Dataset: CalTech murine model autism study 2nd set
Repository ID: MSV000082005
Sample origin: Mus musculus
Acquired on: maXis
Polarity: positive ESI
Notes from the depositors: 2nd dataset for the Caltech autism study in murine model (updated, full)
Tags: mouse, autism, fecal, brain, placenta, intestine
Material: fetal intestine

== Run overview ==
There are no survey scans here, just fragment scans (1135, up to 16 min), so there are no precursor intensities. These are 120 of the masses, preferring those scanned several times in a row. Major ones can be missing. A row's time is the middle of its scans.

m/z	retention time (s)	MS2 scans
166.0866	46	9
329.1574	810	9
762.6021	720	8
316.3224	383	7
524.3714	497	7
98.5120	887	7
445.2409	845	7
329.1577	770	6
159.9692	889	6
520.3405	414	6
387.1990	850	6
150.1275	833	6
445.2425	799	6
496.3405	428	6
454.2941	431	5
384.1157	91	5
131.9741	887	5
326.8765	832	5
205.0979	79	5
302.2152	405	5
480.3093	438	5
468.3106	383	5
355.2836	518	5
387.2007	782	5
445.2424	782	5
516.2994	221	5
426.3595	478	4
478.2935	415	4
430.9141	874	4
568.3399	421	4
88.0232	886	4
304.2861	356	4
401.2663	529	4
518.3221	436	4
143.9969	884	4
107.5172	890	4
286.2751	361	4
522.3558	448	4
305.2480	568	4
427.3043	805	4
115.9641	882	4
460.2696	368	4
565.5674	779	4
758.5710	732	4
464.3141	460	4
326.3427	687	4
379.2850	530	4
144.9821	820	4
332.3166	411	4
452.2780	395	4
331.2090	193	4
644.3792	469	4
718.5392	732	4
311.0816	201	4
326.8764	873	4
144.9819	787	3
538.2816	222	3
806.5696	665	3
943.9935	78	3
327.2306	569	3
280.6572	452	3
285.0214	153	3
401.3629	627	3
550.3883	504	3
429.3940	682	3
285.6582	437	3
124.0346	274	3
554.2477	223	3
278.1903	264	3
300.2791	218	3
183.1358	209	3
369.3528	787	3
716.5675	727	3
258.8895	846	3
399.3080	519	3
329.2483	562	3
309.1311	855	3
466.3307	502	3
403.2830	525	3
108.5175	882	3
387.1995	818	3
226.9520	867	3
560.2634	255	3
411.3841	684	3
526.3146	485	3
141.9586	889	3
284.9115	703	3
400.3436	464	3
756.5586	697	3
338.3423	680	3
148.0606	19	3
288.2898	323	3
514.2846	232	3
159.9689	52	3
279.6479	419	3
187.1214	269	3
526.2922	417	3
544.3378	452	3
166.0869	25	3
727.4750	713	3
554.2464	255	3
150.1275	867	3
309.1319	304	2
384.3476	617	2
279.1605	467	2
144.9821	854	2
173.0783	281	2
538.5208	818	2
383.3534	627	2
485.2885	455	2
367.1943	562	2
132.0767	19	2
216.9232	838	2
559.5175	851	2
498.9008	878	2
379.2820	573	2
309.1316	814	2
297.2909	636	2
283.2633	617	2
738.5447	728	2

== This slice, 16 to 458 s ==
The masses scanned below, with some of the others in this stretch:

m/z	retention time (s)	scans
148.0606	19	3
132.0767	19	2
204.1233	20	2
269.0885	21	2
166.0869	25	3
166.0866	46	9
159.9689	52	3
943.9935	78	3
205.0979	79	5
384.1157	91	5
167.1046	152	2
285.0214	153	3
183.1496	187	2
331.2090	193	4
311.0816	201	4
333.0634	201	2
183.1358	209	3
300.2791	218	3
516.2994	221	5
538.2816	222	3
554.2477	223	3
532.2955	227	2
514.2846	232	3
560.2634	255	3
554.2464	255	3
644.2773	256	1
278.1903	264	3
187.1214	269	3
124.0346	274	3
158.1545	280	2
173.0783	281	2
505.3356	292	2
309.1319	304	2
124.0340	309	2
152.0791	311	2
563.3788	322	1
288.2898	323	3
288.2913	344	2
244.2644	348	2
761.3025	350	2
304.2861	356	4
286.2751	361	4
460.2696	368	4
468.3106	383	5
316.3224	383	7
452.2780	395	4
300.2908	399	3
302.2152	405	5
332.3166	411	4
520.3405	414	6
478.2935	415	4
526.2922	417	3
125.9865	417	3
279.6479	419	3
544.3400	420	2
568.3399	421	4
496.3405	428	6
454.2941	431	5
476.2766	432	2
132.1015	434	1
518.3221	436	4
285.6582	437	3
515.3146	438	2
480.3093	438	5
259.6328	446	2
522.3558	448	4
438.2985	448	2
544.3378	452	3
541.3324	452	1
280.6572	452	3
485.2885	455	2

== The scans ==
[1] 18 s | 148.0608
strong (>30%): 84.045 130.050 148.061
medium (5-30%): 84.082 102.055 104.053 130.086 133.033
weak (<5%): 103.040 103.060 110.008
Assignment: glutamic acid, NC(CCC(=O)O)C(=O)O; C5H9NO4, [M+H]+. No standard was run. Class: Carboxylic acids and derivatives.
Ranked candidates for C5H9NO4 [M+H]+: glutamic acid, NC(CCC(=O)O)C(=O)O 94%; something else 6%
Peaks: m/z 84.045 C4H6NO+ loss of CH2O2 + H2O; m/z 102.055 C4H8NO2+ loss of CH2O2; m/z 130.050 C5H8NO3+ loss of H2O; m/z 148.061 precursor

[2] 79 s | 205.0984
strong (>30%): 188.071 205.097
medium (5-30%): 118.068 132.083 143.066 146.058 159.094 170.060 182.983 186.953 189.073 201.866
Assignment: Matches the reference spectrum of Tryptophan. Formula C11H12N2O2, ion [M+H]+, structure NC(Cc1c[nH]c2ccccc12)C(=O)O. Could also be O=C(O)CNCc1c[nH]c2ccccc12. Compound class: Indoles and derivatives.
Peaks: m/z 170.060 C11H8NO+ loss of H2O + NH3; m/z 188.071 C11H10NO2+ loss of NH3; m/z 205.097 precursor

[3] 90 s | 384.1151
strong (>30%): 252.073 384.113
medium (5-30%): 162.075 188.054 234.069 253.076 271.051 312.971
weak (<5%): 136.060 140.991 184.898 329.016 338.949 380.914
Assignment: Level 3: C14H17N5O8 | [M+H]+ | S-N6-succinyladenosine or isomer | O=C(O)CC(Nc1ncnc2c1ncn2C1OC(CO)C(O)C1O)C(=O)O.
Peaks: m/z 252.073 C9H10N5O4+; m/z 384.113 precursor

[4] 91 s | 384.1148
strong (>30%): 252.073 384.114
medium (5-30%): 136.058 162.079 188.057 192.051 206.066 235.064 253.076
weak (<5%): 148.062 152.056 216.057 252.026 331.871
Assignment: C14H17N5O8, [M+H]+: S-N6-succinyladenosine or an isomer (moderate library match). O=C(O)CC(Nc1ncnc2c1ncn2C1OC(CO)C(O)C1O)C(=O)O.
Peaks: m/z 206.066 C7H12NO6+; m/z 252.073 C9H10N5O4+; m/z 384.114 precursor

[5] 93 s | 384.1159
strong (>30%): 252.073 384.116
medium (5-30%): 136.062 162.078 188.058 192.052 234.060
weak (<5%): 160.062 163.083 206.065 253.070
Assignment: Neutral formula C14H17N5O8 ([M+H]+); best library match S-N6-succinyladenosine, SMILES C(CC(=O)O)(Nc1ncnc2c1ncn2C1OC(CO)C(O)C1O)C(=O)O. Regioisomers cannot be ruled out by MS2. (Purine nucleosides).
Peaks: m/z 162.078 C7H8N5+; m/z 163.083 C4H11N4O3+; m/z 188.058 C8H6N5O+; m/z 206.065 C7H12NO6+; m/z 252.073 C9H10N5O4+ (*n1cnc2c(NC(CC(=O)O)C(=O)O)ncnc21); m/z 384.116 precursor

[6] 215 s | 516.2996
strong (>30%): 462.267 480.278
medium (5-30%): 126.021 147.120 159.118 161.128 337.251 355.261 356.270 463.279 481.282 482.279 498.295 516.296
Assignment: Level 3: C26H45NO7S | [M+H]+ | taurohyocholic acid or isomer | CC(CCC(=O)NCCS(=O)(=O)O)C1CCC2C3C(O)C(O)C4CC(O)CCC4(C)C3CCC12C.
Peaks: m/z 126.021 C2H8NO3S+; m/z 337.251 C24H33O+; m/z 355.261 C24H35O2+; m/z 462.267 C26H40NO4S+ loss of 3 H2O; m/z 480.278 C26H42NO5S+ loss of 2 H2O; m/z 516.296 precursor

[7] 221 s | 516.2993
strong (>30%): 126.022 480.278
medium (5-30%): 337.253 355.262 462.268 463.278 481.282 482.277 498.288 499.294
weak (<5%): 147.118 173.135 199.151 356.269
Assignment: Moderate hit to taurohyocholic acid, CC(CCC(=O)NCCS(=O)(=O)O)C1CCC2C3C(O)C(O)C4CC(O)CCC4(C)C3CCC12C; C26H45NO7S as [M+H]+. The formula is firmer than the structure.
Peaks: m/z 126.022 C2H8NO3S+; m/z 337.253 C24H33O+; m/z 355.262 C24H35O2+; m/z 462.268 C26H40NO4S+ loss of 3 H2O; m/z 480.278 C26H42NO5S+ loss of 2 H2O; m/z 498.288 C26H44NO6S+ loss of H2O

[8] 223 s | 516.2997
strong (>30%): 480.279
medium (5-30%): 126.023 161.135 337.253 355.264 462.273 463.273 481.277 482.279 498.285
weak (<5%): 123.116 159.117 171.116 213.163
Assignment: Formula C26H45NO7S, ion [M+H]+. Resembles taurohyocholic acid (CC(CCC(=O)NCCS(=O)(=O)O)C1CCC2C3C(O)C(O)C4CC(O)CCC4(C)C3CCC12C) but not peak for peak; possibly an isomer. Belongs to Lipids and lipid-like molecules / Steroids and steroid derivatives.
Peaks: m/z 126.023 C2H8NO3S+; m/z 337.253 C24H33O+; m/z 355.264 C24H35O2+; m/z 463.273 C23H43O7S+ loss of C3H3N; m/z 480.279 C26H42NO5S+ loss of 2 H2O

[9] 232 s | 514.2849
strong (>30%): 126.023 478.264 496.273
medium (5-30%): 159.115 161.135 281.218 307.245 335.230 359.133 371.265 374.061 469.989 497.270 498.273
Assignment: The ion is C26H44NO7S+. Class: Steroids and steroid derivatives.
Peaks: m/z 126.023 C2H8NO3S+; m/z 161.135 C9H21S+; m/z 478.264 C26H40NO5S+ loss of 2 H2O; m/z 496.273 C26H42NO6S+ loss of H2O

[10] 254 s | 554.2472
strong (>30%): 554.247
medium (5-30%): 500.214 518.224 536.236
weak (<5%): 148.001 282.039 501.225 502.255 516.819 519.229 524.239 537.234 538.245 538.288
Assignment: The ion is best explained as C28H31F3N7O2+.
Peaks: m/z 148.001 C5HF3NO+; m/z 518.224 C28H28F2N6O2+•; m/z 524.239 C27H29F3N7O+ loss of CH2O; m/z 536.236 C28H29F3N7O+ loss of H2O; m/z 554.247 precursor

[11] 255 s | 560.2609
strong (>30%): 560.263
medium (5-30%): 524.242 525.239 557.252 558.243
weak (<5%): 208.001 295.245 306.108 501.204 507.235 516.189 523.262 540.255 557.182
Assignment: Neutral losses: HF to 540.255, 2 H2O to 524.242. No confident formula. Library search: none.

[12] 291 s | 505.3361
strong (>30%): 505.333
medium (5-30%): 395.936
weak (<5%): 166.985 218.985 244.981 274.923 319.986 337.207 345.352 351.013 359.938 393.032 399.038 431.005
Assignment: Best ion formula, uncertain: C24H50NaO9+. Another ion of the same compound would help confirm this.

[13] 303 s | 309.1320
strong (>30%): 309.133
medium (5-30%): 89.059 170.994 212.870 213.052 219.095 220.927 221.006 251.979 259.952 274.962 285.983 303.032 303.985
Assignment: Best ion formula, uncertain: C14H22NaO6+. Another ion of the same compound would help confirm this.

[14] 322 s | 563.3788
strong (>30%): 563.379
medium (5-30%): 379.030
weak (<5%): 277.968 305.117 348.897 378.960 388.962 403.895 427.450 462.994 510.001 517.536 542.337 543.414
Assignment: Best ion formula, uncertain: C27H56NaO10+. Another ion of the same compound would help confirm this.

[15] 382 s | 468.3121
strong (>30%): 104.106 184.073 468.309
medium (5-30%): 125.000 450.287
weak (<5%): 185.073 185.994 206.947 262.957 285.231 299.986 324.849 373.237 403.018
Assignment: The ion is C22H47NO7P+. Class: Glycerophospholipids.
Peaks: m/z 104.106 C5H14NO+; m/z 125.000 C2H6O4P+; m/z 184.073 C5H15NO4P+; m/z 373.237 C16H38O7P+ loss of C6H9N; m/z 468.309 precursor

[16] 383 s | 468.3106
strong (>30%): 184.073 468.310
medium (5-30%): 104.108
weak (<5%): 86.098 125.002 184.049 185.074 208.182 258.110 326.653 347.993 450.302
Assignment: LPC 14:0, C22H46NO7P, [M+H]+; lysophosphatidylcholine by its class-specific fragments. The spectrum gives chain length, not branching or attachment site.
Peaks: m/z 104.108 C5H14NO+; m/z 184.073 C5H15NO4P+; m/z 450.302 C22H45NO6P+ loss of H2O; m/z 468.310 precursor

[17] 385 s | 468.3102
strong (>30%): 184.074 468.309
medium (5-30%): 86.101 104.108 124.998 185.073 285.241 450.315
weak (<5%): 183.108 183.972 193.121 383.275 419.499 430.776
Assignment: lysophosphatidylcholine; LPC 14:0; C22H46NO7P; [M+H]+. The spectrum gives chain length, not branching or attachment site.
Peaks: m/z 104.108 C5H14NO+; m/z 184.074 C5H15NO4P+; m/z 285.241 C17H33O3+; m/z 468.309 precursor

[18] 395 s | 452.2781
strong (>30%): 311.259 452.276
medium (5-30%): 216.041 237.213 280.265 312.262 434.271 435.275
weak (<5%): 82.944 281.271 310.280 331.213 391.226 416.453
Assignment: [M+H]+ of LPE 16:1, C21H42NO7P (rule-based lipid annotation).
Peaks: m/z 216.041 C8H11NO4P+; m/z 280.265 C18H34NO+; m/z 311.259 C19H35O3+; m/z 391.226 C19H36O6P+ loss of C2H7NO; m/z 434.271 C21H41NO6P+ loss of H2O; m/z 452.276 precursor

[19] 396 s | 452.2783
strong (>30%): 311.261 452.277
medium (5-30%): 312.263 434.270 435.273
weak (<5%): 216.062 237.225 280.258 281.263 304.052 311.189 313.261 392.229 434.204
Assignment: Level 3: LPE 16:1 | C21H42NO7P | [M+H]+.
Peaks: m/z 311.261 C19H35O3+; m/z 434.270 C21H41NO6P+ loss of H2O; m/z 452.277 precursor

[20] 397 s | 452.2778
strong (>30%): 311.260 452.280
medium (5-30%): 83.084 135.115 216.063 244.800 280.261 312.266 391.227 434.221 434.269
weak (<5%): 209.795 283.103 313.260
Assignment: Level 3: LPE 16:1 | C21H42NO7P | [M+H]+.
Peaks: m/z 216.063 C5H15NO6P+; m/z 311.260 C19H35O3+; m/z 391.227 C19H36O6P+ loss of C2H7NO; m/z 434.269 C21H41NO6P+ loss of H2O; m/z 452.280 precursor

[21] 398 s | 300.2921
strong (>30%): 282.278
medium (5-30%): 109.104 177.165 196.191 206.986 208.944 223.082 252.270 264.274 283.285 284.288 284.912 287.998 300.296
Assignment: The ion is C18H38NO2+.
Peaks: m/z 252.270 C17H34N+ loss of CH4O2; m/z 282.278 C18H36NO+ loss of H2O

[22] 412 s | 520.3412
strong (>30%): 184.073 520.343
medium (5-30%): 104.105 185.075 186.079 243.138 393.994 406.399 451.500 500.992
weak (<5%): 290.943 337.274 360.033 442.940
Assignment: Ion C26H51NO7P+, likely [M+H]+ of C26H50NO7P; structure open. Class: Glycerophospholipids.
Peaks: m/z 184.073 C5H15NO4P+; m/z 337.274 C21H37O3+; m/z 520.343 precursor

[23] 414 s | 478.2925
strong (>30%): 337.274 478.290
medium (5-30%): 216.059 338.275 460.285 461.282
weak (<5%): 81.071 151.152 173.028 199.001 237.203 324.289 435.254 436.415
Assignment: Likely the lipid LPE 18:2 (C23H44NO7P, [M+H]+).
Peaks: m/z 81.071 C6H9+; m/z 199.001 C4H8O7P+; m/z 324.289 C20H38NO2+; m/z 337.274 C21H37O3+; m/z 435.254 C21H40O7P+ loss of C2H5N; m/z 460.285 C23H43NO6P+ loss of H2O; m/z 478.290 precursor

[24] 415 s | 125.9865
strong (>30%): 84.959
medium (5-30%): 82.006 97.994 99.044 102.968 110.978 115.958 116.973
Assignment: Reads as inorganic or metal-containing ion.

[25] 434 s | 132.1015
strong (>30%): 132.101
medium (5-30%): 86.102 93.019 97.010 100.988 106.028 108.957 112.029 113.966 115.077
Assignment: Best ion formula, uncertain: C6H14NO2+.

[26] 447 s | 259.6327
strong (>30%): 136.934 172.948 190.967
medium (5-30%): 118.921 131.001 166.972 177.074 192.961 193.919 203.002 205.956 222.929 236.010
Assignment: Reads as inorganic or metal-containing ion. A better scan would help confirm this.

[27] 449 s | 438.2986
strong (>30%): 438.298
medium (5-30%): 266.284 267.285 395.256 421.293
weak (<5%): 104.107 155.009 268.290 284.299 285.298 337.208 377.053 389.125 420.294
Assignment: Best ion formula, uncertain: C21H45NO6P+.

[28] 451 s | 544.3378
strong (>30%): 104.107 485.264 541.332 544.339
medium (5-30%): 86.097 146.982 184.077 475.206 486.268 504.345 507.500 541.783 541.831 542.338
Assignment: Ion C26H52NNaO7P+, likely [M+Na]+ of C26H52NO7P; structure open. Class: Glycerophospholipids.
Peaks: m/z 86.097 C5H12N+; m/z 104.107 C5H14NO+; m/z 146.982 C2H5NaO4P+; m/z 184.077 C12H10NO+; m/z 485.264 C23H43NaO7P+ loss of C3H9N

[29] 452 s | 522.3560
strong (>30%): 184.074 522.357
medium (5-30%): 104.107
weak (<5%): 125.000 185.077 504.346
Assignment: Comes out with scan 28, and together they fit one molecule, C26H52NO7P, as [M+Na]+ there and [M+H]+ here. Fragments are those of a lysophosphatidylcholine. Mass fits LPC 18:1, C26H52NO7P, as [M+H]+.
Peaks: m/z 104.107 C5H14NO+; m/z 125.000 C2H6O4P+; m/z 184.074 C5H15NO4P+; m/z 504.346 C26H51NO6P+ loss of H2O; m/z 522.357 precursor

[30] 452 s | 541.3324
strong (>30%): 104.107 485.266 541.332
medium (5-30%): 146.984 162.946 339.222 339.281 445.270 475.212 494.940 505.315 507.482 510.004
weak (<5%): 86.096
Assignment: No confident formula. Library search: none.

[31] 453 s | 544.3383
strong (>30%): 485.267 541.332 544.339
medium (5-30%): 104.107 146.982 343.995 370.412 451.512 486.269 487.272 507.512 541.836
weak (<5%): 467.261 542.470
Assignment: Comes out with scan 29, and the two masses fit one molecule, C26H52NO7P, as [M+H]+ there and [M+Na]+ here. So this ion is probably C26H52NNaO7P+.
Peaks: m/z 104.107 C5H14NO+; m/z 146.982 C2H5NaO4P+; m/z 485.267 C23H43NaO7P+ loss of C3H9N; m/z 544.339 precursor

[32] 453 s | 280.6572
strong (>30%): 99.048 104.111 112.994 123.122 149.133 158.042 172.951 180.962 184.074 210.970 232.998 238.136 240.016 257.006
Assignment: No confident formula. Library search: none.

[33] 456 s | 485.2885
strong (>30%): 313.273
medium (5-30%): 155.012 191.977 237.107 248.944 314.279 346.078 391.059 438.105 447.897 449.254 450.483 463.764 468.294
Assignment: Likely the lipid LPG 16:0 (C22H45O9P, [M+H]+).
Peaks: m/z 313.273 C19H37O3+

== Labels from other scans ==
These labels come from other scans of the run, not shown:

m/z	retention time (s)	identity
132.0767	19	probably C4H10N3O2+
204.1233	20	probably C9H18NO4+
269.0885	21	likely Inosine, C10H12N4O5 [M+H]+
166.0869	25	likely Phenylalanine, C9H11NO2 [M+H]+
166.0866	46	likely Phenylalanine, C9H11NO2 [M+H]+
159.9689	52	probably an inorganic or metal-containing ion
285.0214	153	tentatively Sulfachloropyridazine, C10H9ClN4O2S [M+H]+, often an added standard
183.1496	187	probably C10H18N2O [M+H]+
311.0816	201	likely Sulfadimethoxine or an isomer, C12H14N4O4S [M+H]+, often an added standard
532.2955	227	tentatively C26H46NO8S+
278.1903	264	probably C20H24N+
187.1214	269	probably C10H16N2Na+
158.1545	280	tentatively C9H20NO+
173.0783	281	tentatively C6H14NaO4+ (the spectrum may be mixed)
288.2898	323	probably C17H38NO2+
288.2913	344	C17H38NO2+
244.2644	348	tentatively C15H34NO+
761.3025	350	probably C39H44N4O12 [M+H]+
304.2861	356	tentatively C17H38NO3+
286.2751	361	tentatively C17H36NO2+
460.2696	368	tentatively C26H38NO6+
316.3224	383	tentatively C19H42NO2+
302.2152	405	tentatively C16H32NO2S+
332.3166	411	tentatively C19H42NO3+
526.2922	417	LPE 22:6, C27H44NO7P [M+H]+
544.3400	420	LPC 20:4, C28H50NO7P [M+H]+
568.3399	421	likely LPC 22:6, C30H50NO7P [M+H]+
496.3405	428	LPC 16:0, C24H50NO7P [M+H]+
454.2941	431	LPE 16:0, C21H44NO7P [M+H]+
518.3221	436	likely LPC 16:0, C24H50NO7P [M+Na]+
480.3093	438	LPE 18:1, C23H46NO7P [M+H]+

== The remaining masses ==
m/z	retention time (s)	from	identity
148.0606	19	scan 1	glutamic acid, C5H9NO4 [M+H]+
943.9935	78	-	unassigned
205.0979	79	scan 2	putatively Tryptophan or an isomer, C11H12N2O2 [M+H]+
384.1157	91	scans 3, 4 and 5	putatively S-N6-succinyladenosine, C14H17N5O8 [M+H]+
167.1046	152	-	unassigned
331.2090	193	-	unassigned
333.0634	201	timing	probably [M+Na]+ of the molecule that gives 311.0816 (likely Sulfadimethoxine or an isomer), often an added standard
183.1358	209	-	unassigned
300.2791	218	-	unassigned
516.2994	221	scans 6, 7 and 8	tentatively taurohyocholic acid or an isomer, C26H45NO7S [M+H]+
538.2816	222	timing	probably [M+Na]+ of the molecule that gives 516.2994 (tentatively taurohyocholic acid or an isomer)
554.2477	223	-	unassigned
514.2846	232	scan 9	C26H44NO7S+
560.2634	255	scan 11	unassigned
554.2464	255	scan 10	C28H31F3N7O2+
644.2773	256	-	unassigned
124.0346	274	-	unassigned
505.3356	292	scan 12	tentatively C24H50NaO9+
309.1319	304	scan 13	tentatively C14H22NaO6+
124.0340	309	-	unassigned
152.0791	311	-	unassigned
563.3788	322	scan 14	tentatively C27H56NaO10+
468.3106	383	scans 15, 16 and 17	LPC 14:0, C22H46NO7P [M+H]+
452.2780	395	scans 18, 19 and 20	LPE 16:1, C21H42NO7P [M+H]+
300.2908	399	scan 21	C18H38NO2+
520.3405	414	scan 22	probably C26H50NO7P [M+H]+
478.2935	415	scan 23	likely LPE 18:2, C23H44NO7P [M+H]+
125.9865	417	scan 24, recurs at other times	probably an inorganic or metal-containing ion (perhaps background, or a peak's tail)
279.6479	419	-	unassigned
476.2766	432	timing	probably [M+Na]+ of the molecule that gives 454.2941 (LPE 16:0)
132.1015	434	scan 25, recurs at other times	tentatively C6H14NO2+ (perhaps background, or a peak's tail)
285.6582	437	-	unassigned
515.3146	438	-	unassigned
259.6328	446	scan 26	probably an inorganic or metal-containing ion
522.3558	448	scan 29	LPC 18:1, C26H52NO7P [M+H]+
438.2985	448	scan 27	tentatively C21H45NO6P+
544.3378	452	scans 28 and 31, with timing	probably [M+Na]+ of the molecule that gives 522.3558 (LPC 18:1)
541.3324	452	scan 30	unassigned
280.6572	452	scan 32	unassigned
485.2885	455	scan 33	likely LPG 16:0, C22H45O9P [M+H]+

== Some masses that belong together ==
- At 201 s, 2 masses probably come from one molecule, likely Sulfadimethoxine or an isomer (C12H14N4O4S), often an added standard: 311.0816 [M+H]+ and 333.0634 [M+Na]+.
- At 221 s, 2 masses probably come from one molecule, tentatively taurohyocholic acid or an isomer (C26H45NO7S): 516.2994 [M+H]+ and 538.2816 [M+Na]+.
- At 431 s, 2 masses probably come from one molecule, LPE 16:0 (C21H44NO7P): 454.2941 [M+H]+ and 476.2766 [M+Na]+.
- At 448 s, 2 masses probably come from one molecule, LPC 18:1 (C26H52NO7P): 522.3558 [M+H]+ and 544.3378 [M+Na]+.